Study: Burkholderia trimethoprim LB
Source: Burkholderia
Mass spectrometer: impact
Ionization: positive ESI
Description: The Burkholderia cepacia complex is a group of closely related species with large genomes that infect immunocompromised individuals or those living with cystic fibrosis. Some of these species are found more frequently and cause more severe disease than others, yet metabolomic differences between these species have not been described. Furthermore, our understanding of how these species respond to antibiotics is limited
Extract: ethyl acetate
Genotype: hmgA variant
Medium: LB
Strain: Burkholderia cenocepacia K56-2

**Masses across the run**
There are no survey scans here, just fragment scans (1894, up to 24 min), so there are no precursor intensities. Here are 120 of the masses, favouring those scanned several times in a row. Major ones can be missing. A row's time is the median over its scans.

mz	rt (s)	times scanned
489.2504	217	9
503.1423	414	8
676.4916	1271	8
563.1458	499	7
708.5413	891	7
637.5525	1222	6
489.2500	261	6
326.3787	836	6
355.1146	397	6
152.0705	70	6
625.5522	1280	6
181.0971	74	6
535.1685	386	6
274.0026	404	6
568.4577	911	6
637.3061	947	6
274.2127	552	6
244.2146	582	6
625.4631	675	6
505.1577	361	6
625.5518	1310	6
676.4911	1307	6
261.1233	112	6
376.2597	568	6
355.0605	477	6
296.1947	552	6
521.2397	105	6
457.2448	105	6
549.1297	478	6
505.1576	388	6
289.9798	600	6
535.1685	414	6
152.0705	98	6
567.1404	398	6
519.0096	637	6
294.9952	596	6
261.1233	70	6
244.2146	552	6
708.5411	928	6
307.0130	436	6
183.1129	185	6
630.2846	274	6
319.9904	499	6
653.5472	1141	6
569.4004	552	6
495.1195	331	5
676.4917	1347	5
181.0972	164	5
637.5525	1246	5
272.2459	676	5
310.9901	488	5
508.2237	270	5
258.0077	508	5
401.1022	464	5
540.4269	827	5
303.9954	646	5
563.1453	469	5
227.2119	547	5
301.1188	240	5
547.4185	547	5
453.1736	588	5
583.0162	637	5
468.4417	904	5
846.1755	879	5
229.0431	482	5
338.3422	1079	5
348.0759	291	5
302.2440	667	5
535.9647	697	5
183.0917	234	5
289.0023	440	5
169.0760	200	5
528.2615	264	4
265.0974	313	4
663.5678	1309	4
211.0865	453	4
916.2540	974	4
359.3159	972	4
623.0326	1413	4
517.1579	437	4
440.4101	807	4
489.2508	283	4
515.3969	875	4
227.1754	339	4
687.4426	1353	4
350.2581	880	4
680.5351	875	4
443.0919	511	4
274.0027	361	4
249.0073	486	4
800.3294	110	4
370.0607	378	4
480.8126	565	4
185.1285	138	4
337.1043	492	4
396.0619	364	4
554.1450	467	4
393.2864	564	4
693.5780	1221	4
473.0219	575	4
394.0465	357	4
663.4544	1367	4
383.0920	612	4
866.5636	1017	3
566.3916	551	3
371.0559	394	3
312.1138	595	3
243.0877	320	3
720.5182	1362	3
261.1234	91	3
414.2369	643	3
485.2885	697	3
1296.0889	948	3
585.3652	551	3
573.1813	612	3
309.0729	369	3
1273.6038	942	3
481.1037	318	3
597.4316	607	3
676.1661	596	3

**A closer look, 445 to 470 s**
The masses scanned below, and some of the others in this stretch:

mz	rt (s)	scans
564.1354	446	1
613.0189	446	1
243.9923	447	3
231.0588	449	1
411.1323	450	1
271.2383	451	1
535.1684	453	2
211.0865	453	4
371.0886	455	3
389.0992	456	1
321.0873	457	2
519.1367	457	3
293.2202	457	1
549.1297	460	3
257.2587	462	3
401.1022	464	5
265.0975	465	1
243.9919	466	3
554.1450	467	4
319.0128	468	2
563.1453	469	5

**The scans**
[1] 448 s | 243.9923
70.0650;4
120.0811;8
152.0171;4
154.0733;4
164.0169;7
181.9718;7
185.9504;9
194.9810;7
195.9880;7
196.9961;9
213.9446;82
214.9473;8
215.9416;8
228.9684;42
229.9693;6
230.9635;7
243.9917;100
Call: Likely formula C9H9NOS3 ([M+H]+, ion C9H10NOS3+). Confidence 0.99.
Annotated peaks: 243.9917 precursor | 228.9684 C8H7NOS3+• | 213.9446 C7H4NOS3+ (loss of C2H6) | 196.9961 C8H7NOS2+• | 195.9880 C8H6NOS2+ (loss of CH4S) | 185.9504 C6H4NS3+ (loss of C3H6O) | 181.9718 C7H4NOS2+ (loss of C2H6S) | 164.0169 C8H6NOS+ (loss of CH4S2) | 152.0171 C7H6NOS+ (loss of C2H4S2) | 120.0811 C8H10N+
Candidates for C9H9NOS3 [M+H]+, with the chance of each: CSc1nc2ccc(O)c(SC)c2s1 (in silico) 8% | CSc1cc(O)c2nc(SC)sc2c1 (in silico) 5% | CSc1nc2c(SC)cc(O)cc2s1 (in silico) 3% | something else 84%

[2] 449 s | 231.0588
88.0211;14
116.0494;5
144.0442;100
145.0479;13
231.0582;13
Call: Tentatively 3-(4,5-dihydro-1,3-thiazole-2-carbonyl)-1H-indole, O=C(C1=NCCS1)c1c[nH]c2ccccc12 (C12H10N2OS, [M+H]+). Confidence 0.56. Likely class: Indoles and derivatives.
Annotated peaks: 231.0582 precursor | 144.0442 C9H6NO+ (loss of C3H5NS) | 116.0494 C8H6N+ | 88.0211 C3H6NS+
Candidates for C12H10N2OS [M+H]+, with the chance of each: 3-(4,5-dihydro-1,3-thiazole-2-carbonyl)-1H-indole, O=C(C1=NCCS1)c1c[nH]c2ccccc12 56% | something else 44%

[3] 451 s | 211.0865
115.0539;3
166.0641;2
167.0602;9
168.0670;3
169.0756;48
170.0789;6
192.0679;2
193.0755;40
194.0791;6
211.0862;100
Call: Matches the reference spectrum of 1-acetyl beta carboline. Formula C13H10N2O, ion [M+H]+, structure CC(=O)c1nccc2c1[nH]c1ccccc12. Compound class: Alkaloids and derivatives / Harmala alkaloids.
Annotated peaks: 211.0862 precursor | 193.0755 C13H9N2+ (loss of H2O) | 169.0756 C11H9N2+ (loss of C2H2O) | 167.0602 C11H7N2+ (loss of C2H4O) | 166.0641 C12H8N+ (loss of CH3NO)

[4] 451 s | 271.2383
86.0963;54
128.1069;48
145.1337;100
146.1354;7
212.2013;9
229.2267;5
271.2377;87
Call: Likely formula C15H30N2O2 ([M+H]+, ion C15H31N2O2+). Confidence 0.99.
Annotated peaks: 271.2377 precursor | 229.2267 C13H29N2O+ (loss of C2H2O) | 212.2013 C13H26NO+ (loss of C2H5NO) | 145.1337 C7H17N2O+ | 128.1069 C7H14NO+ | 86.0963 C5H12N+
Candidates for C15H30N2O2 [M+H]+, with the chance of each: CCCCCCCC(=O)NCCCCCNC(C)=O (in silico) 22% | something else 78%

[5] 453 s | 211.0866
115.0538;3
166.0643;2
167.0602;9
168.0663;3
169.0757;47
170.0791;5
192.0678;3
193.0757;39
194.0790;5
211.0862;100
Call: [M+H]+ of 1-acetyl beta carboline (C13H10N2O); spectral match. CC(=O)c1nccc2c1[nH]c1ccccc12.
Annotated peaks: 211.0862 precursor | 193.0757 C13H9N2+ (loss of H2O) | 169.0757 C11H9N2+ (loss of C2H2O) | 167.0602 C11H7N2+ (loss of C2H4O) | 166.0643 C12H8N+ (loss of CH3NO)

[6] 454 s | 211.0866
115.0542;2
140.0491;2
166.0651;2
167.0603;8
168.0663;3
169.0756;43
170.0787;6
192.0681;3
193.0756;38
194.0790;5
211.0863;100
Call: 1-acetyl beta carboline, C13H10N2O, [M+H]+, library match (level 2). SMILES CC(=O)c1nccc2c1[nH]c1ccccc12. Class: Harmala alkaloids.
Annotated peaks: 211.0863 precursor | 193.0756 C13H9N2+ (loss of H2O) | 169.0756 C11H9N2+ (loss of C2H2O) | 167.0603 C11H7N2+ (loss of C2H4O) | 166.0651 C12H8N+ (loss of CH3NO)

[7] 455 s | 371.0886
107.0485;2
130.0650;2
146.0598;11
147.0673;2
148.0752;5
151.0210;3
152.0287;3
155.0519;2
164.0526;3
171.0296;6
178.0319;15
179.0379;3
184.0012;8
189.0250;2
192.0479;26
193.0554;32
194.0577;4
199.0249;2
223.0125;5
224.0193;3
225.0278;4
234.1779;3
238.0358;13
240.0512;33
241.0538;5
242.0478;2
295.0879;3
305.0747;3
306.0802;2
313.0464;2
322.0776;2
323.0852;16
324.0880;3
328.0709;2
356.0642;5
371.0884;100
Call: Tentative formulas, best first: C19H19N2O2S2+, score 0.56. Top candidate: [M+H]+ of C19H18N2O2S2. If C19H19N2O2S2+: fragments: 323.0852 C18H15N2O2S+, 313.0464 C16H13N2OS2+, 305.0747 C18H13N2OS+, 240.0512 C11H14NOS2+, 238.0358 C11H12NOS2+, 224.0193 C10H10NOS2+, 199.0249 C9H11OS2+, 192.0479 C10H10NOS+, 178.0319 C9H8NOS+, 171.0296 C8H11S2+, 164.0526 C9H10NS+, 155.0519 C8H11OS+, 151.0210 C8H7OS+, 148.0752 C9H10NO+, 146.0598 C9H8NO+, 130.0650 C9H8N+, 107.0485 C7H7O+. Neutral losses: CH4S to 323.0852.

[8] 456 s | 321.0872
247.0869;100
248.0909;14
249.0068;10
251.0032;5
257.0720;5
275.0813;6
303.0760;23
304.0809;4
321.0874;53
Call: Tentative formulas, best first: C18H13N2O4+, score 0.91. Top candidate: [M+H]+ of C18H12N2O4. If C18H13N2O4+: assigned product ions: 303.0760 C18H11N2O3+, 275.0813 C17H11N2O2+, 247.0869 C16H11N2O+. Neutral losses: H2O to 303.0760, C2H2O3 to 247.0869.

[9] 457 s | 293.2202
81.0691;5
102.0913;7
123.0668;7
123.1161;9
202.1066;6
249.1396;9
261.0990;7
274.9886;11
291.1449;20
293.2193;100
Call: Composition C15H30N2NaO2+; not identified further. This ion alone may not settle the call.

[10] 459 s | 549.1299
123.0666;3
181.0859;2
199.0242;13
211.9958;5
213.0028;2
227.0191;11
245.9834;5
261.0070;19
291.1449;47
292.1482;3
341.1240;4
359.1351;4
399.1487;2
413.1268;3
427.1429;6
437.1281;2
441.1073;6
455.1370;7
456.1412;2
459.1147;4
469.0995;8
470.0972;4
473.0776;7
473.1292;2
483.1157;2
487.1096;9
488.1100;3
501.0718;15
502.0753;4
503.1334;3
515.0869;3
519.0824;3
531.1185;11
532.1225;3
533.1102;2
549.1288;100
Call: Level 4: C21H18F2N8O8 | [M+H]+.
Annotated peaks: 549.1288 precursor | 531.1185 C21H17F2N8O7+ (loss of H2O) | 519.0824 C19H13F2N8O8+ (loss of C2H6) | 515.0869 C20H13F2N8O7+ | 487.1096 C19H16FN8O7+ (loss of C2H3FO) | 469.0995 C19H14FN8O6+ (loss of C2H5FO2) | 437.1281 C20H15F2N8O2+ | 427.1429 C19H17F2N8O2+ | 399.1487 C18H17F2N8O+ | 261.0070 C7H3F2N4O5+

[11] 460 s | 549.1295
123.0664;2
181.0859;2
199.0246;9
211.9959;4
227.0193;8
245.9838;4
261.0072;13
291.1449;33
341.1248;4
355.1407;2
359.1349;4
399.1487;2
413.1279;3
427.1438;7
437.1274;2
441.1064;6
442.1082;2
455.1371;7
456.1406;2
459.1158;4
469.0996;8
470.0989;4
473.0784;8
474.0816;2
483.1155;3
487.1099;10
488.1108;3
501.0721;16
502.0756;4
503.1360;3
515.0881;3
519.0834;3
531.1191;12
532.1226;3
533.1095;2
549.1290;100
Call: C21H19F2N8O8+ fits the precursor's mass; [M+H]+ of C21H18F2N8O8. Structure not assigned.
Annotated peaks: 549.1290 precursor | 531.1191 C21H17F2N8O7+ (loss of H2O) | 515.0881 C20H13F2N8O7+ | 487.1099 C19H16FN8O7+ (loss of C2H3FO) | 483.1155 C20H16FN8O6+ (loss of CH3FO2) | 473.0784 C20H13F2N5O7+• | 469.0996 C19H14FN8O6+ (loss of C2H5FO2) | 427.1438 C19H17F2N8O2+ | 413.1279 C18H15F2N8O2+ | 399.1487 C18H17F2N8O+ | 123.0664 C5H7N4+

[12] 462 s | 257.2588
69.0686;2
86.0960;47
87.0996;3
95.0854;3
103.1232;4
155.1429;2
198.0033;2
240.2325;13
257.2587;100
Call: [M+H]+ of C15H32N2O; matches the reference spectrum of CCCCCCCCCC(=O)NCCCCCN.
Annotated peaks: 257.2587 precursor | 240.2325 C15H30NO+ (loss of NH3) | 155.1429 C10H19O+ from *C(=O)CCCCCCCCC | 103.1232 C5H15N2+ from *NCCCCCN | 95.0854 C7H11+ | 86.0960 C5H12N+ from *CCCCCN

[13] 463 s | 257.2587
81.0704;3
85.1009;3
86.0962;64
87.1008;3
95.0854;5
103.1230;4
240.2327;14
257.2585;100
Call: Level 2: C15H32N2O | [M+H]+ | CCCCCCCCCC(=O)NCCCCCN.
Annotated peaks: 257.2585 precursor | 240.2327 C15H30NO+ (loss of NH3) | 103.1230 C5H15N2+ from *NCCCCCN | 95.0854 C7H11+ | 86.0962 C5H12N+ from *CCCCCN | 85.1009 C6H13+ from *CCCCCC | 81.0704 C6H9+

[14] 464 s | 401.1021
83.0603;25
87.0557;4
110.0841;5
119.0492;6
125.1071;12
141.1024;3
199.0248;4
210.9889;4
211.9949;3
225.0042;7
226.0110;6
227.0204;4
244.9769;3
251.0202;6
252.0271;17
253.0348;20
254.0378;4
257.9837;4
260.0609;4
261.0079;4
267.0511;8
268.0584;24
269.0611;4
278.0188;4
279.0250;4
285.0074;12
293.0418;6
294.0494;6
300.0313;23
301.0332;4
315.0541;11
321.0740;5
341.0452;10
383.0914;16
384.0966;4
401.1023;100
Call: Likely metal adduct ion. Confidence 0.55.

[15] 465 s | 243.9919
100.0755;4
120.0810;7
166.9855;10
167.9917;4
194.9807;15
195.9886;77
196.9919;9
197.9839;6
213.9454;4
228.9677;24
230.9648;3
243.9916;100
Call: Likely formula C9H9NOS3 ([M+H]+, ion C9H10NOS3+). Confidence 0.98. Likely class: Benzothiazoles.
Annotated peaks: 243.9916 precursor | 228.9677 C8H7NOS3+• | 213.9454 C7H4NOS3+ (loss of C2H6) | 195.9886 C8H6NOS2+ (loss of CH4S) | 194.9807 C8H5NOS2+• | 166.9855 C7H5NS2+• | 120.0810 C8H10N+
Candidates for C9H9NOS3 [M+H]+, with the chance of each: CSc1c(O)cc2scnc2c1SC (in silico) 7% | CSc1nc2ccc(O)c(SC)c2s1 (in silico) 4% | something else 89%

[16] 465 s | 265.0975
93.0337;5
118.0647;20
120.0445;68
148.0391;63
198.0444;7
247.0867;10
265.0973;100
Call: Likely formula C16H12N2O2 ([M+H]+, ion C16H13N2O2+). Confidence 0.99.
Annotated peaks: 265.0973 precursor | 247.0867 C16H11N2O+ (loss of H2O) | 148.0391 C8H6NO2+ | 120.0445 C7H6NO+ | 118.0647 C8H8N+ | 93.0337 C6H5O+
Candidates for C16H12N2O2 [M+H]+, with the chance of each: O=C1Nc2ccccc2C(=O)N2c3ccccc3CC12 45% | 2-hydroxy-2-(1H-indol-3-yl)-1H-indol-3-one, O=C1c2ccccc2NC1(O)c1c[nH]c2ccccc12 4% | something else 51%

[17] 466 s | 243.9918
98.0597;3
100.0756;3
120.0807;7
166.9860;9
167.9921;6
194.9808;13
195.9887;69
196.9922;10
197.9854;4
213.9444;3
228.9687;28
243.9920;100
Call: Likely formula C9H9NOS3 ([M+H]+, ion C9H10NOS3+). Confidence 0.98. Likely class: Benzothiazoles.
Annotated peaks: 243.9920 precursor | 228.9687 C8H7NOS3+• | 213.9444 C7H4NOS3+ (loss of C2H6) | 195.9887 C8H6NOS2+ (loss of CH4S) | 194.9808 C8H5NOS2+• | 166.9860 C7H5NS2+• | 120.0807 C8H10N+ | 98.0597 C5H8NO+
Candidates for C9H9NOS3 [M+H]+, with the chance of each: CSc1c(O)cc2scnc2c1SC (in silico) 7% | CSc1nc2ccc(O)c(SC)c2s1 (in silico) 4% | something else 89%

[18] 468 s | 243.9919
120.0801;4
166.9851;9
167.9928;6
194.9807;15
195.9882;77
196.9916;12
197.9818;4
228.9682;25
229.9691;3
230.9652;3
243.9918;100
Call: Likely formula C9H9NOS3 ([M+H]+, ion C9H10NOS3+). Confidence 0.98. Likely class: Benzothiazoles.
Annotated peaks: 243.9918 precursor | 228.9682 C8H7NOS3+• | 195.9882 C8H6NOS2+ (loss of CH4S) | 194.9807 C8H5NOS2+• | 167.9928 C7H6NS2+ (loss of C2H4OS) | 166.9851 C7H5NS2+• | 120.0801 C8H10N+
Candidates for C9H9NOS3 [M+H]+, with the chance of each: CSc1c(O)cc2scnc2c1SC (in silico) 7% | CSc1nc2ccc(O)c(SC)c2s1 (in silico) 4% | something else 89%

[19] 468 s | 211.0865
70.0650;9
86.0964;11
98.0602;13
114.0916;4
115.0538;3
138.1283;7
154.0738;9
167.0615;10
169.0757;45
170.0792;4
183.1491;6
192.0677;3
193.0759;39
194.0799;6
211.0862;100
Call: C13H10N2O, seen as [M+H]+; assigned to 1-acetyl beta carboline, CC(=O)c1nccc2c1[nH]c1ccccc12. Confidence 0.92. Likely class: Harmala alkaloids.
Annotated peaks: 211.0862 precursor | 193.0759 C13H9N2+ (loss of H2O) | 169.0757 C11H9N2+ (loss of C2H2O) | 115.0538 C9H7+ (loss of C4H4N2O)
Candidates for C13H10N2O [M+H]+, with the chance of each: 1-acetyl beta carboline, CC(=O)c1nccc2c1[nH]c1ccccc12 92% | something else 8%

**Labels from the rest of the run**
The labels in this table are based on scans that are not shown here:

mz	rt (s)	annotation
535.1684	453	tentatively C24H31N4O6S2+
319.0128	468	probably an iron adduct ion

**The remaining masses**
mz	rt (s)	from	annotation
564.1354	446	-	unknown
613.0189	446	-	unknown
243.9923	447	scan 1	probably C9H9NOS3 [M+H]+
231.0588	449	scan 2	tentatively 3-(4,5-dihydro-1,3-thiazole-2-carbonyl)-1H-indole, C12H10N2OS [M+H]+
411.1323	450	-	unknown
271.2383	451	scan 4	probably C15H30N2O2 [M+H]+
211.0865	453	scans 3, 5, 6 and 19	putatively 1-acetyl beta carboline, C13H10N2O [M+H]+
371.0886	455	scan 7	unknown
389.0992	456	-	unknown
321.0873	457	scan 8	unknown
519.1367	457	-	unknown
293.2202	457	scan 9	probably C15H30N2NaO2+
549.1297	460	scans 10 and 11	probably C21H18F2N8O8 [M+H]+
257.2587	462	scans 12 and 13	putatively CCCCCCCCCC(=O)NCCCCCN, C15H32N2O [M+H]+
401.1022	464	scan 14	probably a metal adduct ion
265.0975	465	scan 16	probably C16H12N2O2 [M+H]+
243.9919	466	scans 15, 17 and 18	probably C9H9NOS3 [M+H]+
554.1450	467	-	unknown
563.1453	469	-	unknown